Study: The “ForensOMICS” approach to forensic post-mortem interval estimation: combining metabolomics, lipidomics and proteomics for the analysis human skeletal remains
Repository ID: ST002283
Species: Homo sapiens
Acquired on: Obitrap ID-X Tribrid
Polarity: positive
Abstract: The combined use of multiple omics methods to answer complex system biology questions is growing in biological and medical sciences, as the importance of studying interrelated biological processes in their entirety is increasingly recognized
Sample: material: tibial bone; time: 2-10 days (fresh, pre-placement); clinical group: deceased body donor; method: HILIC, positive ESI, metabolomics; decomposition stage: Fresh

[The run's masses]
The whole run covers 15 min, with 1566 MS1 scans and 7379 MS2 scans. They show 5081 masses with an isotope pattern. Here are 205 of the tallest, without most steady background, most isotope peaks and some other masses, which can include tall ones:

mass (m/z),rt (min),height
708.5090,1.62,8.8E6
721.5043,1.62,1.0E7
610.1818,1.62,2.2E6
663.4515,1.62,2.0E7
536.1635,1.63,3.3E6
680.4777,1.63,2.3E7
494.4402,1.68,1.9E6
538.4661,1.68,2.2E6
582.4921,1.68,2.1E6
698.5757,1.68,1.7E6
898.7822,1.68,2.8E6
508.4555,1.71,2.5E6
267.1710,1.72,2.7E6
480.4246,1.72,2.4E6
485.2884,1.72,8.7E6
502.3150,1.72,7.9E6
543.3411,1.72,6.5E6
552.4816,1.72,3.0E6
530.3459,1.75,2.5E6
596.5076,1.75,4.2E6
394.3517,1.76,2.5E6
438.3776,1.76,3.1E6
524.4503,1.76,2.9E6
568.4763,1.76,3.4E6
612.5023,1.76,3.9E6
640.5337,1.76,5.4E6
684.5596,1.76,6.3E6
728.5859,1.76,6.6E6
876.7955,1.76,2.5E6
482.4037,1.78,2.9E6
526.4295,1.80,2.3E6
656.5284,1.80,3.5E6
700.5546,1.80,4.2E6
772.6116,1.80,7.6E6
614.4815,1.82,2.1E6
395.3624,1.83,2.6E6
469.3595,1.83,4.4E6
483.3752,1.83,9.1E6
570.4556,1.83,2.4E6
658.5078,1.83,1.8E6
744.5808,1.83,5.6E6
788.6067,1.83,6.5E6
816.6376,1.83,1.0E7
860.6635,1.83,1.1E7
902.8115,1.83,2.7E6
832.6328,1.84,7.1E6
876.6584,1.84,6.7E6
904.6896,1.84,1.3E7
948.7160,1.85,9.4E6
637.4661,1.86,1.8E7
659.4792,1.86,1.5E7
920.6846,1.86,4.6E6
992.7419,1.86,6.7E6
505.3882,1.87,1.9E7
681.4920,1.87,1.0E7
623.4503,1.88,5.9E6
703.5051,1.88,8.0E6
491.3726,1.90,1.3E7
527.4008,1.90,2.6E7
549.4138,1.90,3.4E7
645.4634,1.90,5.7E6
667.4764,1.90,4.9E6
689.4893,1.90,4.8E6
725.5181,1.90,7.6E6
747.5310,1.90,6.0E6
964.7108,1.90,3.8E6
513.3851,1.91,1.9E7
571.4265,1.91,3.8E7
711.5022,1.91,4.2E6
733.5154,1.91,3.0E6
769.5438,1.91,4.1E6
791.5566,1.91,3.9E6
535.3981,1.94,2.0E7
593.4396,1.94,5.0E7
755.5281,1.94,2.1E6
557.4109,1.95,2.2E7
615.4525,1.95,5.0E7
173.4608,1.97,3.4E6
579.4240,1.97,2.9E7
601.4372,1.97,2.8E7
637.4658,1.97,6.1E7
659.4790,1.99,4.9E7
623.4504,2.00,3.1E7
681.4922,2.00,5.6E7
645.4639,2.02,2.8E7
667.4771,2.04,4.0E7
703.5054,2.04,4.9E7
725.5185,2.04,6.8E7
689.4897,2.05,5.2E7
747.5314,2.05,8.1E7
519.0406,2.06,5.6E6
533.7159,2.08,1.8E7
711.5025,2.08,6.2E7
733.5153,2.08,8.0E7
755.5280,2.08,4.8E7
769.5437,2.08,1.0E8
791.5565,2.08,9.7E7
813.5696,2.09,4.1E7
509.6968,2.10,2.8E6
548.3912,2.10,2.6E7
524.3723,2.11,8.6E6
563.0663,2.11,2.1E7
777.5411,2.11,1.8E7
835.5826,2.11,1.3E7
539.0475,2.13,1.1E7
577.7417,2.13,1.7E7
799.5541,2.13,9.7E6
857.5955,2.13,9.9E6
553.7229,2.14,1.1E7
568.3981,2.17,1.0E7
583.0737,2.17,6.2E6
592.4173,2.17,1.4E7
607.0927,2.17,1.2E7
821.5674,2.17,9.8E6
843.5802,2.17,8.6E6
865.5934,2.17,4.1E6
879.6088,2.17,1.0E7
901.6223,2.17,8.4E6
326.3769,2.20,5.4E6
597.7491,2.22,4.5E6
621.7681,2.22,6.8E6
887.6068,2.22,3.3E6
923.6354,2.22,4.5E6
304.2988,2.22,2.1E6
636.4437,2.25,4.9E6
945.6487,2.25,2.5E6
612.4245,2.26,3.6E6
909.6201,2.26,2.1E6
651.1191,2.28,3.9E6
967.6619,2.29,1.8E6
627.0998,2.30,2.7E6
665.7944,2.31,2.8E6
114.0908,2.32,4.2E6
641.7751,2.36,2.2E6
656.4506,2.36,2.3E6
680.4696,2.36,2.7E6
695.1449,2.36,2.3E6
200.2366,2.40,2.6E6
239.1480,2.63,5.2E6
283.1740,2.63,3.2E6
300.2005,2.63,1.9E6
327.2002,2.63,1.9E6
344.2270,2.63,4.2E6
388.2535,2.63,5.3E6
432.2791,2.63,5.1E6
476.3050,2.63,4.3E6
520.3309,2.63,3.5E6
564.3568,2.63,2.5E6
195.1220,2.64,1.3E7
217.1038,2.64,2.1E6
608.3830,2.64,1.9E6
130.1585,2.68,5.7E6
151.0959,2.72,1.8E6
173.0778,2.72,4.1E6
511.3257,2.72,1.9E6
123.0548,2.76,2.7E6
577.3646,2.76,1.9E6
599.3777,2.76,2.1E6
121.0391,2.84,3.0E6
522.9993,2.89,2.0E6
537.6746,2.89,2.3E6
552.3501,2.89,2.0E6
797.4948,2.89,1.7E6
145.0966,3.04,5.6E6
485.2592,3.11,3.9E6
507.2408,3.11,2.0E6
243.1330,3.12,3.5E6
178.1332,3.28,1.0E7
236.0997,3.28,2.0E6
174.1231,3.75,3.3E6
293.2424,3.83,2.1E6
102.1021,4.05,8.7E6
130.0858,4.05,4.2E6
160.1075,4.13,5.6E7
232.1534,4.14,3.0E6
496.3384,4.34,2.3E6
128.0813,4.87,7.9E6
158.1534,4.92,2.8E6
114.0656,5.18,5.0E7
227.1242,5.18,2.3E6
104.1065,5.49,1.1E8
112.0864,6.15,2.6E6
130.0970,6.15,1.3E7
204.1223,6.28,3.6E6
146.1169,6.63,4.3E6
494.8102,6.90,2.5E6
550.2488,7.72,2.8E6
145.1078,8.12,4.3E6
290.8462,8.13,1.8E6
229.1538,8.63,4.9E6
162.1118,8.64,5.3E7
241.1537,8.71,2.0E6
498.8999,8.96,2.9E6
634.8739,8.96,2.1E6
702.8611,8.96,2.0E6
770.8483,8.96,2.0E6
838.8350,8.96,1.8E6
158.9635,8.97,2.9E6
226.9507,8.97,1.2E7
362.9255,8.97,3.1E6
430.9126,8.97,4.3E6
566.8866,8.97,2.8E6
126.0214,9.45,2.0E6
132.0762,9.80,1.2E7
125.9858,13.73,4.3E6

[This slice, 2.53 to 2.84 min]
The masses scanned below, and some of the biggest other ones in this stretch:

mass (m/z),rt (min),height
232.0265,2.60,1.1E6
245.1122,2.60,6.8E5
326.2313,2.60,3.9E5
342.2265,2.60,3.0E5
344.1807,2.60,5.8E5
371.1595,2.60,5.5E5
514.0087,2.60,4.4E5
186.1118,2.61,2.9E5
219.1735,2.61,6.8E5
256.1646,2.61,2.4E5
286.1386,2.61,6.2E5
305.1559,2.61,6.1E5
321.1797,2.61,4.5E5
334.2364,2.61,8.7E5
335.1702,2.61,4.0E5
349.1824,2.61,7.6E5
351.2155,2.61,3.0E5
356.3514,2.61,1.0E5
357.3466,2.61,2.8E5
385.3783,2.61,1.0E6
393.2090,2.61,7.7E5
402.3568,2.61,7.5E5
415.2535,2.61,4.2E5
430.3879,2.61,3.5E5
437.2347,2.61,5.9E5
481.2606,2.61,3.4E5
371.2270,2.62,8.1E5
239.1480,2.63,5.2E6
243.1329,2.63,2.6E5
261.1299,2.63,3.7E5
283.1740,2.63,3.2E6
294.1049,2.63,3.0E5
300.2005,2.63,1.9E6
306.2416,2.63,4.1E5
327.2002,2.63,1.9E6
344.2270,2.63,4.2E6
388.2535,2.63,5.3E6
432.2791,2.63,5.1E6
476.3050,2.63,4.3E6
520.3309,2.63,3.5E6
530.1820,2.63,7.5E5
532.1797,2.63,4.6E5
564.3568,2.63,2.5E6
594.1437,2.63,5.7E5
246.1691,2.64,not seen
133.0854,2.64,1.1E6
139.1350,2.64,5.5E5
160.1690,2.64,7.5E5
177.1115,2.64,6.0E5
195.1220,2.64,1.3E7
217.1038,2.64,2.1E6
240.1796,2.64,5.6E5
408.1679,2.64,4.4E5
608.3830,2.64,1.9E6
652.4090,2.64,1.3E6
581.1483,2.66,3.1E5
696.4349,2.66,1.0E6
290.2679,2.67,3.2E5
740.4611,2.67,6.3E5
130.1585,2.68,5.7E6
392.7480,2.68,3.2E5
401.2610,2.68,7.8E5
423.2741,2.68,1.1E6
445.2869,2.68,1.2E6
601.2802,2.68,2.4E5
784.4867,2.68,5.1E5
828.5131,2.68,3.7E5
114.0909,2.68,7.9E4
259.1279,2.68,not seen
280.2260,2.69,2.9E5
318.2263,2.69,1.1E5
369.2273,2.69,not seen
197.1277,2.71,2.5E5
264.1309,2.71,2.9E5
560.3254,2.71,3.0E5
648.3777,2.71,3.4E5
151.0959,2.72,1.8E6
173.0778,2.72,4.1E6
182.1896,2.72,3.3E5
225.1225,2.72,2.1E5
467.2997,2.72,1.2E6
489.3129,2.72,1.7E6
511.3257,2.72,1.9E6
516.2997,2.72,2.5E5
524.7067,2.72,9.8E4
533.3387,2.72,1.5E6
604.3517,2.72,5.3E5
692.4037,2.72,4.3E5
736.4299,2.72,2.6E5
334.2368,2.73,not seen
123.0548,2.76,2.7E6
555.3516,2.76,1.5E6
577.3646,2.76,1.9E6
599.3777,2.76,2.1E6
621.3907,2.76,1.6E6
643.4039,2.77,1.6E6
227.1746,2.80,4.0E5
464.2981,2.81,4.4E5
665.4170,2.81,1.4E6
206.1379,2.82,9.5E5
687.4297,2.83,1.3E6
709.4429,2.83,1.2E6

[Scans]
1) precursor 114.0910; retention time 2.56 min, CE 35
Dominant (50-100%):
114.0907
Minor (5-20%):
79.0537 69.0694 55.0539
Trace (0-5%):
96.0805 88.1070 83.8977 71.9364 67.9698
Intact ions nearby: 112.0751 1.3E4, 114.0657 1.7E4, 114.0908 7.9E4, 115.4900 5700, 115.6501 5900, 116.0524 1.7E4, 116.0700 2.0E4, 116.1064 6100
Ion C6H12NO+, likely [M+H]+ of C6H11NO; structure open.
Assigned peaks:
  114.0907: C6H12NO+ precursor
  96.0805: C6H10N+ (loss of H2O)
  79.0537: C6H7+ (loss of H2O + NH3)
  69.0694: C5H9+ (loss of CH3NO)
  55.0539: C4H7+ (loss of C2H5NO)

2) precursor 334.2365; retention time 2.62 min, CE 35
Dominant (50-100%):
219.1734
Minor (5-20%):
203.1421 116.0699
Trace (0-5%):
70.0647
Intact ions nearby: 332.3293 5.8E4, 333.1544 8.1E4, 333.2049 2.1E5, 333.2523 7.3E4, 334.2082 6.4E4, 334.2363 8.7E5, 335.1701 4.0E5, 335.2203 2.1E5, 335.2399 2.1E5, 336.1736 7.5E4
Ion C20H32NO3+, likely [M+H]+ of C20H31NO3; structure open. Likely class: Carboxylic acids and derivatives.
Assigned peaks:
  219.1734: C15H23O+ (loss of C5H9NO2)
  203.1421: C14H19O+ (loss of C6H13NO2)
  116.0699: C5H10NO2+
  70.0647: C4H8N+
Structure candidates for C20H31NO3 [M+H]+, most likely first:
  22% CC(C)(C)c1cc(CN2CCCC2C(=O)O)cc(C(C)(C)C)c1O (in silico)
  78% other

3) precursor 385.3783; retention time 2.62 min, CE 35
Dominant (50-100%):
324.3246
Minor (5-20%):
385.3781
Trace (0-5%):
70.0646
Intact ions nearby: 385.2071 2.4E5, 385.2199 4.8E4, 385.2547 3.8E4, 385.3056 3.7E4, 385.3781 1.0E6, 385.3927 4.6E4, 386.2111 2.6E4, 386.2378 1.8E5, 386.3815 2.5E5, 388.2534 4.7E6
Tentatively N,N-dimethyl-3-(octadecanoylamino)propan-1-amine oxide, CCCCCCCCCCCCCCCCCC(=O)NCCC[N+](C)(C)[O-] or a related isomer (C23H48N2O2, [M+H]+). Likely class: Fatty Acyls.
Assigned peaks:
  385.3781: C23H49N2O2+ precursor
  324.3246: C21H42NO+ (loss of C2H7NO)
  70.0646: C4H8N+

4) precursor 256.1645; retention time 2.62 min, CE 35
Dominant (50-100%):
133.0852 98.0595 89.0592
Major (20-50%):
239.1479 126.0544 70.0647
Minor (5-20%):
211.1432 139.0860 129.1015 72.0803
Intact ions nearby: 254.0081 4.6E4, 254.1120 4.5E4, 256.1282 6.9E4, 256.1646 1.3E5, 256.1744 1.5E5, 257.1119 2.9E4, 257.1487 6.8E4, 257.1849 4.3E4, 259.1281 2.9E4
Tentative composition C12H22N3O3+. The spectrum may be mixed.
Assigned peaks:
  211.1432: C11H19N2O2+ (loss of CH3NO)
  139.0860: C7H11N2O+ (loss of C5H11NO2)
  129.1015: C6H13N2O+ (loss of C6H9NO2)
  126.0544: C6H8NO2+ (loss of C6H14N2O)
  98.0595: C5H8NO+ (loss of C7H14N2O2)
  72.0803: C4H10N+ (loss of C8H12N2O3)
  70.0647: C4H8N+ (loss of C8H14N2O3)

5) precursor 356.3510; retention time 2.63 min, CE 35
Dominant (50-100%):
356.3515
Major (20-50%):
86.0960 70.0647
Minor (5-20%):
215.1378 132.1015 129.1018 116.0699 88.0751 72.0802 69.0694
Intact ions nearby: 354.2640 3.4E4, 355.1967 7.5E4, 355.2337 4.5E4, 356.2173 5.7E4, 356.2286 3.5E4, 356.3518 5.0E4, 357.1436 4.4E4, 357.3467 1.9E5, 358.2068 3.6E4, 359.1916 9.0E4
Ion formula C22H46NO2+; adduct and structure open. A better scan would help confirm this. The spectrum may be mixed.
Assigned peaks:
  356.3515: C22H46NO2+ precursor
  132.1015: C6H14NO2+
  116.0699: C5H10NO2+
  88.0751: C4H10NO+
  86.0960: C5H12N+
  72.0802: C4H10N+
  70.0647: C4H8N+
  69.0694: C5H9+

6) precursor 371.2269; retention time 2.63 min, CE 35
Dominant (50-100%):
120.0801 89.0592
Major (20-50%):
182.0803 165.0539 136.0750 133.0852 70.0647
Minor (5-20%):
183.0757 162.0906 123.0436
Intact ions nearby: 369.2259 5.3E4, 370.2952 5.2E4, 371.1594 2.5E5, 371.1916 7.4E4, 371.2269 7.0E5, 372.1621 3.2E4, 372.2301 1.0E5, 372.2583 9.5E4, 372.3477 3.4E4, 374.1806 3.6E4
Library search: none. Candidate ion formulas, none certain: C17H31N4O5+, score 0.35.

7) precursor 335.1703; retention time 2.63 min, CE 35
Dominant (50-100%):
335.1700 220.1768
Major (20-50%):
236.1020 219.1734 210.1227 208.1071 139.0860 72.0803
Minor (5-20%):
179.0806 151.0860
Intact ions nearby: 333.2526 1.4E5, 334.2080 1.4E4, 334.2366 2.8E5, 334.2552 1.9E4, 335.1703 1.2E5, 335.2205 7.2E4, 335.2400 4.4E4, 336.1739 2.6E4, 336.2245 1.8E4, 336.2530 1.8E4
Tentative composition C16H23N4O4+.
Assigned peaks:
  335.1700: C16H23N4O4+ precursor
  236.1020: C11H14N3O3+ (loss of C5H9NO)
  210.1227: C10H16N3O2+ (loss of C6H7NO2)
  208.1071: C10H14N3O2+ (loss of C6H9NO2)
  179.0806: C9H11N2O2+ (loss of C7H12N2O2)
  151.0860: C8H11N2O+ (loss of C8H12N2O3)
  139.0860: C7H11N2O+ (loss of C9H12N2O3)
  72.0803: C4H10N+

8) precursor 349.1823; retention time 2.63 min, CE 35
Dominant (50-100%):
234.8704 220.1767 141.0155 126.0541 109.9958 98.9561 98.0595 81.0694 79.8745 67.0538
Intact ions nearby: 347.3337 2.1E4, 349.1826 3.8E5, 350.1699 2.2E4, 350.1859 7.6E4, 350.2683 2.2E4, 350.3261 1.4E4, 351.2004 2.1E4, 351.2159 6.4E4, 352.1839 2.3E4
Ion formula C14H30NaO8+; adduct and structure open. This ion alone may not settle the call. Much of the strong signal is not assigned to this ion.

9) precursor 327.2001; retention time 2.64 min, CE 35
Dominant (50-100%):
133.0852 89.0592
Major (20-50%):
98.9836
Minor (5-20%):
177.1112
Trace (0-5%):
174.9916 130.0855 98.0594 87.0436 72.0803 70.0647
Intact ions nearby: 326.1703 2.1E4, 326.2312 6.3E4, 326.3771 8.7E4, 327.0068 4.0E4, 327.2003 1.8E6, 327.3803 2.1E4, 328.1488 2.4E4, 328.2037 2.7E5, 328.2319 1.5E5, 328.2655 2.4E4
Comes out with scan 8, and together they fit one molecule, C14H30O8, as [M+Na]+ there and [M+H]+ here. C14H30O8, seen as [M+H]+; assigned to heptaethylene glycol, OCCOCCOCCOCCOCCOCCOCCO.
Assigned peaks:
  177.1112: C8H17O4+ from *CCOCCOCCOCCO
  133.0852: C6H13O3+ from *CCOCCOCCO
  89.0592: C4H9O2+ from *CCOCCO
Structure candidates for C14H30O8 [M+H]+, most likely first:
  96% heptaethylene glycol, OCCOCCOCCOCCOCCOCCOCCO
  4% other

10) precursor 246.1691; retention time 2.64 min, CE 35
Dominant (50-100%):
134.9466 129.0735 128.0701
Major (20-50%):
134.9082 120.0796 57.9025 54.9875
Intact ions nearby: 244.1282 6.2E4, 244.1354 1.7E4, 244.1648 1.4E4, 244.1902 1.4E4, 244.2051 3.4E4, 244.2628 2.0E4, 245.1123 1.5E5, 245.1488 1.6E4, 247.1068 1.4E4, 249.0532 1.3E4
Tentative composition C12H24NO4+. Much of the strong signal is not assigned to this ion.

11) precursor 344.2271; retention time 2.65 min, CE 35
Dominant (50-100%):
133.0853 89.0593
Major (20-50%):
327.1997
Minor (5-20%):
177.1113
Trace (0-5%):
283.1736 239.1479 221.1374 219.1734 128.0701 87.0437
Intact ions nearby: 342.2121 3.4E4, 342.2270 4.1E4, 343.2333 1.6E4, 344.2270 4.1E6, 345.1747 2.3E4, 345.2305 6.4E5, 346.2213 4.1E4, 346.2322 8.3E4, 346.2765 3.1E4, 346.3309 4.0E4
Comes out with scan 9, and together they fit one molecule, C14H30O8, as [M+H]+ there and [M+NH4]+ here. Likely heptaethylene glycol, OCCOCCOCCOCCOCCOCCOCCO (C14H30O8, [M+NH4]+). Likely class: Organooxygen compounds.
Assigned peaks:
  327.1997: C14H31O8+ (loss of NH3)
  283.1736: C12H27O7+ from *OCCOCCOCCOCCOCCOCCO
  177.1113: C8H17O4+ from *CCOCCOCCOCCO
  133.0853: C6H13O3+ from *CCOCCOCCO
  89.0593: C4H9O2+ from *CCOCCO
Structure candidates for C14H30O8 [M+NH4]+, most likely first:
  73% heptaethylene glycol, OCCOCCOCCOCCOCCOCCOCCO
  27% other

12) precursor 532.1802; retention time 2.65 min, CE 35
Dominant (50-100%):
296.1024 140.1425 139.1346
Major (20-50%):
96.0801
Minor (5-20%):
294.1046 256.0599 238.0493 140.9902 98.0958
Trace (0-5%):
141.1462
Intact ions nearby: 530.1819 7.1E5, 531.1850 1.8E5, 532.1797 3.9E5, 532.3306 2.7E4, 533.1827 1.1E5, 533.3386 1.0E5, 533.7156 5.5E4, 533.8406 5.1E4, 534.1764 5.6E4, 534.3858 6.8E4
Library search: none. Candidate ion formulas, none certain: C27H34NO6S2+, score 0.21.

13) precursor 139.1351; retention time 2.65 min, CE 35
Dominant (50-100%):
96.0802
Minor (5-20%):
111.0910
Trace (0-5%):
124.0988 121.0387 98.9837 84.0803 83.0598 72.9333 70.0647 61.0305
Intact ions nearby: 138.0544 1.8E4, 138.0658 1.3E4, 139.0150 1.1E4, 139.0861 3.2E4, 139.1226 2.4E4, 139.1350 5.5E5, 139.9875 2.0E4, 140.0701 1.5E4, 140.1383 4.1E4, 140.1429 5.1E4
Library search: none. No confident formula.

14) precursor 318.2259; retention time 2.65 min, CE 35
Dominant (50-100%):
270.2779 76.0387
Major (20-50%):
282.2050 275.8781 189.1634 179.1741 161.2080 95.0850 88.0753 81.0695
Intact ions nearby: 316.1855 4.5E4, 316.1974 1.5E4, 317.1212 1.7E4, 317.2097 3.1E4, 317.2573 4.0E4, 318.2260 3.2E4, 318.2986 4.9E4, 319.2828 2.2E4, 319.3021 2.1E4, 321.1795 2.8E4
Ion C16H32NO5+, likely [M+H]+ of C16H31NO5; structure open. A better scan would help confirm this. The spectrum may be mixed.
Assigned peaks:
  282.2050: C16H28NO3+ (loss of 2 H2O)
  189.1634: C14H21+
  95.0850: C7H11+
  88.0753: C4H10NO+
  81.0695: C6H9+
  76.0387: C2H6NO2+

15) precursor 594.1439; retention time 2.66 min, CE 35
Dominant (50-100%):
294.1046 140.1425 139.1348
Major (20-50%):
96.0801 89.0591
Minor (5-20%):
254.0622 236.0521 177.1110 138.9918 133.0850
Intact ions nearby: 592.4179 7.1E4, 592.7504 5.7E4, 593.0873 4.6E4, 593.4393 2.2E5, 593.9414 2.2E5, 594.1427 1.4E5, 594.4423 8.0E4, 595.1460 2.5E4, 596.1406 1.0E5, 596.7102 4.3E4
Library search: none. No confident formula. The spectrum may be mixed.

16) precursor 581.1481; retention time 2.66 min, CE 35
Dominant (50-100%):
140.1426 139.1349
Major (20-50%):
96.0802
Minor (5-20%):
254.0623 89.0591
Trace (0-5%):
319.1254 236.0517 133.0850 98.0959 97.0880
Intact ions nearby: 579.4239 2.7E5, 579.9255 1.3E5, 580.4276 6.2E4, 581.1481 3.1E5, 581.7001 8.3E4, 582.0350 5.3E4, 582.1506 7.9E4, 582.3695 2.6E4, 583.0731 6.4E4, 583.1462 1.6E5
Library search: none. No confident formula.

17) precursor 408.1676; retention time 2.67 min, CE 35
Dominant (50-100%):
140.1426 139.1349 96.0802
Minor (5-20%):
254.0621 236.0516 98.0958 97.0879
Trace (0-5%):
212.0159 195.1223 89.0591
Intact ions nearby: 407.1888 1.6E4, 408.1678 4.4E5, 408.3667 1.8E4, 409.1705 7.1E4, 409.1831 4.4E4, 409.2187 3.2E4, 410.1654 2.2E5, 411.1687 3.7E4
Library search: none. Candidate ion formulas, none certain: C17H30NO8S+, score 0.15.

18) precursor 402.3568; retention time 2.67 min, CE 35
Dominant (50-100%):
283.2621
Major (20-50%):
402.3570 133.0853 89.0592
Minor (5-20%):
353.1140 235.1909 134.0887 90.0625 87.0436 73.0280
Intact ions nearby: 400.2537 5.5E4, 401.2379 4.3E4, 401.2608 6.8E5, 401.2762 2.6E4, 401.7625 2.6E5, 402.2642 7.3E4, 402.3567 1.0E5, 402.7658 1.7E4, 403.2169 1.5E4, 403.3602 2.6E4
Tentative composition C23H48NO4+. The spectrum may be mixed.
Assigned peaks:
  402.3570: C23H48NO4+ precursor
  283.2621: C18H35O2+ (loss of C5H13NO2)
  87.0436: C4H7O2+
  73.0280: C3H5O2+

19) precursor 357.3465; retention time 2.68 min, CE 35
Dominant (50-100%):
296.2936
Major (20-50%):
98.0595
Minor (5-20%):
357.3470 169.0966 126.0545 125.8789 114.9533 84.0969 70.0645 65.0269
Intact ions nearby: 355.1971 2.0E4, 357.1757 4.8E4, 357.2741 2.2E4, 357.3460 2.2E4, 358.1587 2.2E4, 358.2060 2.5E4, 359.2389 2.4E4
Tentative composition C21H45N2O2+. A better scan would help confirm this. The spectrum may be mixed.
Assigned peaks:
  357.3470: C21H45N2O2+ precursor
  296.2936: C19H38NO+ (loss of C2H7NO)
  98.0595: C5H8NO+
  70.0645: C4H8N+
Structure candidates for C21H44N2O2 [M+H]+, most likely first:
  27% 3-(hexadecanoylamino)-N,N-dimethylpropan-1-amine oxide, CCCCCCCCCCCCCCCC(=O)NCCC[N+](C)(C)[O-]
  73% other

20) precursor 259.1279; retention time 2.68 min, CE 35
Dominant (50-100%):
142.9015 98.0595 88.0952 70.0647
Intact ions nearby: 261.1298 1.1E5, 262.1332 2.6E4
Ion C11H19N2O5+, likely [M+H]+ of C11H18N2O5; structure open.
Assigned peaks:
  98.0595: C5H8NO+ (loss of C6H11NO4)
  70.0647: C4H8N+ (loss of C7H11NO5)

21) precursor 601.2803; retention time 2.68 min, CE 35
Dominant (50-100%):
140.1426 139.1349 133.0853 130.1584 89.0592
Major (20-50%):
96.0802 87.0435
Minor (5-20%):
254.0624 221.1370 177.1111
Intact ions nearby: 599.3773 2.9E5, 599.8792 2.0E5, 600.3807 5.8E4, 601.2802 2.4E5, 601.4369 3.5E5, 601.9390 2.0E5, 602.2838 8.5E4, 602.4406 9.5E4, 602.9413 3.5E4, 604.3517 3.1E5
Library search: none. No confident formula. The spectrum may be mixed.

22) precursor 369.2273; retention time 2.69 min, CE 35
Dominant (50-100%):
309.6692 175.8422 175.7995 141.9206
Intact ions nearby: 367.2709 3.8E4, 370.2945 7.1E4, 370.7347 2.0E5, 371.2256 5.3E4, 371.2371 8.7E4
Tentative composition C20H33O6+. A better scan would help confirm this. Much of the strong signal is not assigned to this ion.

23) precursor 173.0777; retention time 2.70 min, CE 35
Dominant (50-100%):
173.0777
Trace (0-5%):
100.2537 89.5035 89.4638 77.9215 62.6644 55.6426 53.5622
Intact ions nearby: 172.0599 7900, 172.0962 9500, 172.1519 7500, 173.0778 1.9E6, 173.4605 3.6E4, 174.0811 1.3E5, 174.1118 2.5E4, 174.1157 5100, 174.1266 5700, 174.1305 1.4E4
Ion formula C6H14NaO4+; adduct and structure open. This ion alone may not settle the call.

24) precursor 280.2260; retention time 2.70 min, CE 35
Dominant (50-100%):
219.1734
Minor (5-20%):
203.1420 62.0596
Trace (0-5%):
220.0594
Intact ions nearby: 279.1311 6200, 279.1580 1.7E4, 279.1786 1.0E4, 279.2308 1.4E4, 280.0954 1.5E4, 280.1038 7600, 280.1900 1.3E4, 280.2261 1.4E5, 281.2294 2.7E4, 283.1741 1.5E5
Ion formula C17H30NO2+; adduct and structure open.
Assigned peaks:
  219.1734: C15H23O+ (loss of C2H7NO)
  203.1420: C14H19O+
  62.0596: C2H8NO+

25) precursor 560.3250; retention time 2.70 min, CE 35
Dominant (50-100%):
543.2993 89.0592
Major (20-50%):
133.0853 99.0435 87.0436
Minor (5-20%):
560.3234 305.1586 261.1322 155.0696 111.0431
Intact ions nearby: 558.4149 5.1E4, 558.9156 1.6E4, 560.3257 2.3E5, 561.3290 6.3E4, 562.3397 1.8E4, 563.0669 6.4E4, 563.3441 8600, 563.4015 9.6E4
Ion C24H50NO13+, likely [M+NH4]+ of C24H46O13; structure open.
Assigned peaks:
  560.3234: C24H50NO13+ precursor
  543.2993: C24H47O13+ (loss of NH3)
  305.1586: C14H25O7+
  261.1322: C12H21O6+
  155.0696: C8H11O3+
  133.0853: C6H13O3+
  111.0431: C6H7O2+
  99.0435: C5H7O2+
  89.0592: C4H9O2+
  87.0436: C4H7O2+

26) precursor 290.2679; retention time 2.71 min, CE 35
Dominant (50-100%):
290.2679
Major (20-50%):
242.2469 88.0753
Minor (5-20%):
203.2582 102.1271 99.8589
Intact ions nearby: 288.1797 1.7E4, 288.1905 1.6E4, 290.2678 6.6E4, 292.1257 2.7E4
Tentative composition C16H36NO3+.
Assigned peaks:
  290.2679: C16H36NO3+ precursor
  242.2469: C15H32NO+ (loss of CH4O2)
  102.1271: C6H16N+ (loss of C10H20O3)
  88.0753: C4H10NO+

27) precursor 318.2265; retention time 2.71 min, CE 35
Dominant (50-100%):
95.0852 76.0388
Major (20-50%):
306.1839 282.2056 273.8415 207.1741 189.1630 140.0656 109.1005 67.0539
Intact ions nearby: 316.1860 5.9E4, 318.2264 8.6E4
Ion C16H32NO5+, likely [M+H]+ of C16H31NO5; structure open. Likely class: Carboxylic acids and derivatives.
Assigned peaks:
  282.2056: C16H28NO3+ (loss of 2 H2O)
  207.1741: C14H23O+
  189.1630: C14H21+
  109.1005: C8H13+
  95.0852: C7H11+
  76.0388: C2H6NO2+
  67.0539: C5H7+

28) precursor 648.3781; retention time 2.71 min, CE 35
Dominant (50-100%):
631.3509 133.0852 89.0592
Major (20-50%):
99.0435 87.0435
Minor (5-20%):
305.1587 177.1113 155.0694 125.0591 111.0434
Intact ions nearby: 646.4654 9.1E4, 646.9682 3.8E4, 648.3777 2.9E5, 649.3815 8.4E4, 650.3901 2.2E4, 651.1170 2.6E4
Ion C28H58NO15+, likely [M+NH4]+ of C28H54O15; structure open.
Assigned peaks:
  631.3509: C28H55O15+ (loss of NH3)
  305.1587: C14H25O7+
  177.1113: C8H17O4+
  155.0694: C8H11O3+
  133.0852: C6H13O3+
  125.0591: C7H9O2+
  111.0434: C6H7O2+
  99.0435: C5H7O2+
  89.0592: C4H9O2+
  87.0435: C4H7O2+
Structure candidates for C28H54O15 [M+NH4]+, most likely first:
  14% OCCOCCOCCOCCOCCOCCOC1COC2C(OCCOCCOCCOCCOCCO)COC12 (in silico)
  86% other

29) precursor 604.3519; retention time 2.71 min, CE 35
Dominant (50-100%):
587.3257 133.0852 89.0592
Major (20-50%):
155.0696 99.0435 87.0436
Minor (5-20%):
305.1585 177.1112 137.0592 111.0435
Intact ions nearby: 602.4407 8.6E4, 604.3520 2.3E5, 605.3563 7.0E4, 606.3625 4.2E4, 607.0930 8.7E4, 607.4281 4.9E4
Ion C26H54NO14+, likely [M+NH4]+ of C26H50O14; structure open.
Assigned peaks:
  587.3257: C26H51O14+ (loss of NH3)
  305.1585: C14H25O7+
  177.1112: C8H17O4+
  155.0696: C8H11O3+
  137.0592: C8H9O2+
  133.0852: C6H13O3+
  111.0435: C6H7O2+
  99.0435: C5H7O2+
  89.0592: C4H9O2+
  87.0436: C4H7O2+

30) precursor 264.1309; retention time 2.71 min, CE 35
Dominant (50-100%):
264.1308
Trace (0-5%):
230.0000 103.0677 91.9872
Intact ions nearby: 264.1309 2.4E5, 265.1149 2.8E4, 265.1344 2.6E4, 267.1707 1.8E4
Ion formula C11H19N3NaO3+; adduct and structure open. This ion alone may not settle the call.

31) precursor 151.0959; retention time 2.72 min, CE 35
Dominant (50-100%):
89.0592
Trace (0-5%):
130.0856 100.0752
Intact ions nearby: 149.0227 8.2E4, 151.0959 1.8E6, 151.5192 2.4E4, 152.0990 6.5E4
Likely Triethylene glycol, OCCOCCOCCO (C6H14O4, [M+H]+). Likely class: Organooxygen compounds.
Assigned peaks:
  89.0592: C4H9O2+ from *CCOCCO
Structure candidates for C6H14O4 [M+H]+, most likely first:
  81% Triethylene glycol, OCCOCCOCCO
  19% other

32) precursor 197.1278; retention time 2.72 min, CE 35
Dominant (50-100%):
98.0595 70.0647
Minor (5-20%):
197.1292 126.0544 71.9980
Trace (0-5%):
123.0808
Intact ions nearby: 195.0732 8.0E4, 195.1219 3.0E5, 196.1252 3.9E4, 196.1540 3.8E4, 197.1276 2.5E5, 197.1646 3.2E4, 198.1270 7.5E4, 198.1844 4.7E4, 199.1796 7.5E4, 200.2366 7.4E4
Ion C10H17N2O2+, likely [M+H]+ of C10H16N2O2; structure open.
Assigned peaks:
  197.1292: C10H17N2O2+ precursor
  126.0544: C6H8NO2+ (loss of C4H9N)
  98.0595: C5H8NO+ (loss of C5H9NO)
  70.0647: C4H8N+ (loss of C6H9NO2)
Structure candidates for C10H16N2O2 [M+H]+, most likely first:
  23% 1-(2-oxo-2-pyrrolidin-1-ylethyl)pyrrolidin-2-one, O=C(CN1CCCC1=O)N1CCCC1
  77% other

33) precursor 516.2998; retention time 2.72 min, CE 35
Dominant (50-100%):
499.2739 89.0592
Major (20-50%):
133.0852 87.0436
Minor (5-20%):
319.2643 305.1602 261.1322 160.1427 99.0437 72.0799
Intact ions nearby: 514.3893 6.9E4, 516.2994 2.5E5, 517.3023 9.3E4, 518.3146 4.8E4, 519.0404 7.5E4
Ion C22H46NO12+, likely [M+NH4]+ of C22H42O12; structure open.
Assigned peaks:
  499.2739: C22H43O12+ (loss of NH3)
  261.1322: C12H21O6+
  133.0852: C6H13O3+
  99.0437: C5H7O2+
  89.0592: C4H9O2+
  87.0436: C4H7O2+
Structure candidates for C22H42O12 [M+NH4]+, most likely first:
  46% OCCOCCOCCOCCOC1COC2C(OCCOCCOCCOCCO)COC12
  7% O=C(CCCCC(=O)OCCOCCOCCOCCO)OCCOCCOCCOCCO
  47% other

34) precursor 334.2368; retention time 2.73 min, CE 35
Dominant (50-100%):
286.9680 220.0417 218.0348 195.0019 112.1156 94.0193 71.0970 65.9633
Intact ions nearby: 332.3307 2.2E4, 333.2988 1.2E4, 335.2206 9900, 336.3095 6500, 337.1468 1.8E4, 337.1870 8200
Ion formula C20H32NO3+; adduct and structure open. A better scan would help confirm this. Much of the strong signal is not assigned to this ion.

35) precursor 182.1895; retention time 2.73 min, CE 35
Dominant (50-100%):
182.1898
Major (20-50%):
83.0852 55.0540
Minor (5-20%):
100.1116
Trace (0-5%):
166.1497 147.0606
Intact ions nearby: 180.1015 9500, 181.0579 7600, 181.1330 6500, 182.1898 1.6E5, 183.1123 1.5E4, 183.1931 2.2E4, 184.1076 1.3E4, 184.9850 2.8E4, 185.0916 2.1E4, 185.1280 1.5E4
Ion C12H24N+, likely [M+H]+ of C12H23N; structure open.
Assigned peaks:
  182.1898: C12H24N+ precursor
  100.1116: C6H14N+ (loss of C6H10)
  83.0852: C6H11+ (loss of C6H13N)
  55.0540: C4H7+ (loss of C8H17N)
Structure candidates for C12H23N [M+H]+, most likely first:
  48% Dicyclohexylamine, C1CCC(NC2CCCCC2)CC1
  4% N-(3-cyclopropylpropyl)cyclohexanamine, C1CCC(NCCCC2CC2)CC1
  48% other

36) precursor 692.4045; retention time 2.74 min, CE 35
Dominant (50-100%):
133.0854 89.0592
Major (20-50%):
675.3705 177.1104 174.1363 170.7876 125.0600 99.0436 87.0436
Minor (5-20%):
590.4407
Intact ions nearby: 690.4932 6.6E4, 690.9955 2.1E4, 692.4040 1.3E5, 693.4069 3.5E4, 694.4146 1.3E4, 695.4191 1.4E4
Ion C30H62NO16+, likely [M+NH4]+ of C30H58O16; structure open. A better scan would help confirm this.
Assigned peaks:
  177.1104: C8H17O4+
  133.0854: C6H13O3+
  99.0436: C5H7O2+
  89.0592: C4H9O2+
  87.0436: C4H7O2+

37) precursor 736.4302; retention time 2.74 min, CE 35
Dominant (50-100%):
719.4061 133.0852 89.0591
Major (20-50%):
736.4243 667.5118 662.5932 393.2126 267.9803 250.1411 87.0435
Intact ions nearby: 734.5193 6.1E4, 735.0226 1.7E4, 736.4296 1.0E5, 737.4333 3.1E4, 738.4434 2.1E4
Tentative composition C32H66NO17+. This spectrum alone may not be enough to confirm it.

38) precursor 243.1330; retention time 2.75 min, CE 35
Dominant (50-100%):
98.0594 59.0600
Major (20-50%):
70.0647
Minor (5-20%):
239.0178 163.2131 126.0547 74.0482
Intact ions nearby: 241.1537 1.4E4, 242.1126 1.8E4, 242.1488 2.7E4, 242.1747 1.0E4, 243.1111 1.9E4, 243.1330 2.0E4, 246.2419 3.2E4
Ion C11H19N2O4+, likely [M+H]+ of C11H18N2O4; structure open.
Assigned peaks:
  126.0547: C6H8NO2+ (loss of C5H11NO2)
  98.0594: C5H8NO+ (loss of C6H11NO3)
  70.0647: C4H8N+ (loss of C7H11NO4)
  59.0600: C2H7N2+ (loss of C9H12O4)
Structure candidates for C11H18N2O4 [M+H]+, most likely first:
  8% CC(C)C(NC(=O)C1CCCN1C=O)C(=O)O (in silico)
  5% CC(C)C(NC(=O)CN1CCCC1=O)C(=O)O
  87% other

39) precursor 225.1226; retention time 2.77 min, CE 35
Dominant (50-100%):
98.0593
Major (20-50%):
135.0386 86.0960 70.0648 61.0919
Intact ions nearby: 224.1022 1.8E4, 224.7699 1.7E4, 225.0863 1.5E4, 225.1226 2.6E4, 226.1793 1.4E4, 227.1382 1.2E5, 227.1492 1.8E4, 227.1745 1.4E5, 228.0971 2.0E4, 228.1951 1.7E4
Ion formula C11H17N2O3+; adduct and structure open.
Assigned peaks:
  98.0593: C5H8NO+ (loss of C6H9NO2)
  86.0960: C5H12N+ (loss of C6H5NO3)
  70.0648: C4H8N+ (loss of C7H9NO3)

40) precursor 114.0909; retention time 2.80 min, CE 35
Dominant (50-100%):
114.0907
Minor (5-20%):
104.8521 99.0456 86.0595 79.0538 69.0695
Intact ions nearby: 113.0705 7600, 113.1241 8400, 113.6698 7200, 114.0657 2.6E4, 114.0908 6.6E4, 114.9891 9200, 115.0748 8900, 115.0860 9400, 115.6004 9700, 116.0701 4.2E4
Ion formula C6H12NO+; adduct and structure open.
Assigned peaks:
  114.0907: C6H12NO+ precursor
  86.0595: C4H8NO+ (loss of C2H4)
  79.0538: C6H7+ (loss of H2O + NH3)
  69.0695: C5H9+ (loss of CH3NO)

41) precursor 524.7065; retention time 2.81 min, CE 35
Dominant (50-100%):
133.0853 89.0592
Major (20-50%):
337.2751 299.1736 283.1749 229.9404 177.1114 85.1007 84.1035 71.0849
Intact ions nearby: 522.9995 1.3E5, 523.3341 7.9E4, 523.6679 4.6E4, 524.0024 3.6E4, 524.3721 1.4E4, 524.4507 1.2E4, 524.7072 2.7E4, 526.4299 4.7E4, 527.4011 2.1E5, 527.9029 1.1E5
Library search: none. No confident formula.

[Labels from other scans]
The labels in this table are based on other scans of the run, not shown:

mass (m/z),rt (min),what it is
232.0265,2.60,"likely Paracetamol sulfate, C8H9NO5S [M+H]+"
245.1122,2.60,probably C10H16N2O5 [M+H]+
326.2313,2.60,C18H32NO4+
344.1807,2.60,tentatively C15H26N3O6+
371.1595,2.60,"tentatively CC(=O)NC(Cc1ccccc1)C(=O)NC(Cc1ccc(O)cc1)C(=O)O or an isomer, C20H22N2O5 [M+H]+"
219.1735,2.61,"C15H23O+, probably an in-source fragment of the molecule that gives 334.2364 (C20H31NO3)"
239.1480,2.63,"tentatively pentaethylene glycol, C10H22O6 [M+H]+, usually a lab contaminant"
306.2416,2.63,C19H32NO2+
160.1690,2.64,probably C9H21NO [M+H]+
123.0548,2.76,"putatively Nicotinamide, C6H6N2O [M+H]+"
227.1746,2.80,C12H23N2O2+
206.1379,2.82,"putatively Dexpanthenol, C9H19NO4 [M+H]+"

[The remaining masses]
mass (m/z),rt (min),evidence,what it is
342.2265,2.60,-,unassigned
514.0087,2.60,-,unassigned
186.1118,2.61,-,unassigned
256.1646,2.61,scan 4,tentatively C12H22N3O3+ (the spectrum may be mixed)
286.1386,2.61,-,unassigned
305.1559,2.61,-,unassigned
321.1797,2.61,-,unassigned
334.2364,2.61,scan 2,probably C20H31NO3 [M+H]+
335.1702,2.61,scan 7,tentatively C16H23N4O4+
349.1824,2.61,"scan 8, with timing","probably [M+Na]+ of the molecule that gives 344.2270 (likely heptaethylene glycol), usually a lab contaminant"
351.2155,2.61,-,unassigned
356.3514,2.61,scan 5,probably C22H46NO2+ (the spectrum may be mixed)
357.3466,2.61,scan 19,tentatively C21H45N2O2+ (the spectrum may be mixed)
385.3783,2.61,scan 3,"tentatively N,N-dimethyl-3-(octadecanoylamino)propan-1-amine oxide or an isomer, C23H48N2O2 [M+H]+, usually a lab contaminant"
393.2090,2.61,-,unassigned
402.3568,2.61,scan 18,tentatively C23H48NO4+ (the spectrum may be mixed)
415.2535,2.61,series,"likely an ethoxylated polymer, in a series with steps of C2H4O"
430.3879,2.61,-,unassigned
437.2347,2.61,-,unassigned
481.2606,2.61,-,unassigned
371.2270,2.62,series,"likely an ethoxylated polymer, in a series with steps of C2H4O"
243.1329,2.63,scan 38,probably C11H18N2O4 [M+H]+
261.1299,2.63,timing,"probably [M+Na]+ of the molecule that gives 239.1480 (tentatively pentaethylene glycol), usually a lab contaminant"
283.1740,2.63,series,"likely an ethoxylated polymer, in a series with steps of C2H4O"
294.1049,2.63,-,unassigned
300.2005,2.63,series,"likely an ethoxylated polymer, in a series with steps of C2H4O"
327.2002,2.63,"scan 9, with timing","probably [M+H]+ of the molecule that gives 344.2270 (likely heptaethylene glycol), usually a lab contaminant"
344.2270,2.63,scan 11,"likely heptaethylene glycol, C14H30O8 [M+NH4]+, usually a lab contaminant"
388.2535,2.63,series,"likely an ethoxylated polymer, in a series with steps of C2H4O"
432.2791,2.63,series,"likely an ethoxylated polymer, in a series with steps of C2H4O"
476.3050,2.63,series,"likely an ethoxylated polymer, in a series with steps of C2H4O"
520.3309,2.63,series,"likely an ethoxylated polymer, in a series with steps of C2H4O"
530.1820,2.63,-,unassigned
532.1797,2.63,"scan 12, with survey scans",probably an isotope peak of 530.1820
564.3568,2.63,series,"likely an ethoxylated polymer, in a series with steps of C2H4O"
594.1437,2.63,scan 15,unassigned
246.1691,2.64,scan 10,"tentatively C12H24NO4+ (the spectrum may be mixed) (not in the survey scan, so doubtful)"
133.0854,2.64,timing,"probably an in-source fragment of the molecule that gives 344.2270 (likely heptaethylene glycol), usually a lab contaminant"
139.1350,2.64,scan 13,unassigned
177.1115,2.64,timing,"probably an in-source fragment of the molecule that gives 344.2270 (likely heptaethylene glycol), usually a lab contaminant"
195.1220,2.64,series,"likely an ethoxylated polymer, in a series with steps of C2H4O"
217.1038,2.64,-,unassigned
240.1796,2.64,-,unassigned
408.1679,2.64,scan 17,unassigned
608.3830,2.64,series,"likely an ethoxylated polymer, in a series with steps of C2H4O"
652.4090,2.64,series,"likely an ethoxylated polymer, in a series with steps of C2H4O"
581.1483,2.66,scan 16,unassigned
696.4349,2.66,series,"likely an ethoxylated polymer, in a series with steps of C2H4O"
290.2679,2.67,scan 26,tentatively C16H36NO3+
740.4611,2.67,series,"likely an ethoxylated polymer, in a series with steps of C2H4O"
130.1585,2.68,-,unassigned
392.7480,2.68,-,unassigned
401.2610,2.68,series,"likely an ethoxylated polymer, in a series with steps of C2H4O"
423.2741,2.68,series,"likely an ethoxylated polymer, in a series with steps of C2H4O"
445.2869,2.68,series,"likely an ethoxylated polymer, in a series with steps of C2H4O"
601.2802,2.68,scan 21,unassigned
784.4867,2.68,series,"likely an ethoxylated polymer, in a series with steps of C2H4O"
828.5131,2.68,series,"likely an ethoxylated polymer, in a series with steps of C2H4O"
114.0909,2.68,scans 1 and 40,probably C6H11NO [M+H]+
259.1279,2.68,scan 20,"probably C11H18N2O5 [M+H]+ (not in the survey scan, so doubtful)"
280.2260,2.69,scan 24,C17H30NO2+
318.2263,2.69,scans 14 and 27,probably C16H31NO5 [M+H]+ (the spectrum may be mixed)
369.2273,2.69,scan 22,"tentatively C20H33O6+ (the spectrum may be mixed) (not in the survey scan, so doubtful)"
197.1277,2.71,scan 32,probably C10H16N2O2 [M+H]+
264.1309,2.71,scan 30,probably C11H19N3NaO3+
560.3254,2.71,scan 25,"probably C24H46O13 [M+NH4]+, in a PEG-type series, so probably a contaminant"
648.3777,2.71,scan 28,"probably C28H54O15 [M+NH4]+, in a PEG-type series, so probably a contaminant"
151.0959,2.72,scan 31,"likely Triethylene glycol, C6H14O4 [M+H]+, usually a lab contaminant"
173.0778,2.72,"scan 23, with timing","probably [M+Na]+ of the molecule that gives 151.0959 (likely Triethylene glycol), usually a lab contaminant"
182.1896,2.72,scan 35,probably C12H23N [M+H]+
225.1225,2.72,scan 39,C11H17N2O3+
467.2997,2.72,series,"likely an ethoxylated polymer, in a series with steps of C2H4O"
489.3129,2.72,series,"likely an ethoxylated polymer, in a series with steps of C2H4O"
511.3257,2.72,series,"likely an ethoxylated polymer, in a series with steps of C2H4O"
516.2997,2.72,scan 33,"probably C22H42O12 [M+NH4]+, in a PEG-type series, so probably a contaminant"
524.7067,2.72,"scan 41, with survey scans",probably an isotope peak of 524.3727
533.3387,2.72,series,"likely an ethoxylated polymer, in a series with steps of C2H4O"
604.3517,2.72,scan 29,"probably C26H50O14 [M+NH4]+, in a PEG-type series, so probably a contaminant"
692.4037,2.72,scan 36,"probably C30H58O16 [M+NH4]+, in a PEG-type series, so probably a contaminant"
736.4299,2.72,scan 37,"tentatively C32H66NO17+, in a PEG-type series, so probably a contaminant"
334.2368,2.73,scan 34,"probably C20H32NO3+ (the spectrum may be mixed) (not in the survey scan, so doubtful)"
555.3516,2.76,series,"likely an ethoxylated polymer, in a series with steps of C2H4O"
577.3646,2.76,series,"likely an ethoxylated polymer, in a series with steps of C2H4O"
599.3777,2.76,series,"likely an ethoxylated polymer, in a series with steps of C2H4O"
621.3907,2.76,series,"likely an ethoxylated polymer, in a series with steps of C2H4O"
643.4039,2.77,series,"likely an ethoxylated polymer, in a series with steps of C2H4O"
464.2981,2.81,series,"likely an ethoxylated polymer, in a series with steps of C2H4O"
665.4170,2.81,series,"likely an ethoxylated polymer, in a series with steps of C2H4O"
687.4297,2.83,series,"likely an ethoxylated polymer, in a series with steps of C2H4O"
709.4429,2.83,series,"likely an ethoxylated polymer, in a series with steps of C2H4O"

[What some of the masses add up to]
- At 2.61 min, 2 masses probably come from one molecule, C20H31NO3: 334.2364 [M+H]+ and 219.1735 fragment.
- At 2.63 min, 5 masses probably come from one molecule, likely heptaethylene glycol (C14H30O8), usually a lab contaminant: 344.2270 [M+NH4]+, 327.2002 [M+H]+, 349.1824 [M+Na]+, 133.0854 fragment and 177.1115 fragment.
- At 2.63 min, 2 masses probably come from one molecule, tentatively pentaethylene glycol (C10H22O6), usually a lab contaminant: 239.1480 [M+H]+ and 261.1299 [M+Na]+.
- At 2.72 min, 2 masses probably come from one molecule, likely Triethylene glycol (C6H14O4), usually a lab contaminant: 151.0959 [M+H]+ and 173.0778 [M+Na]+.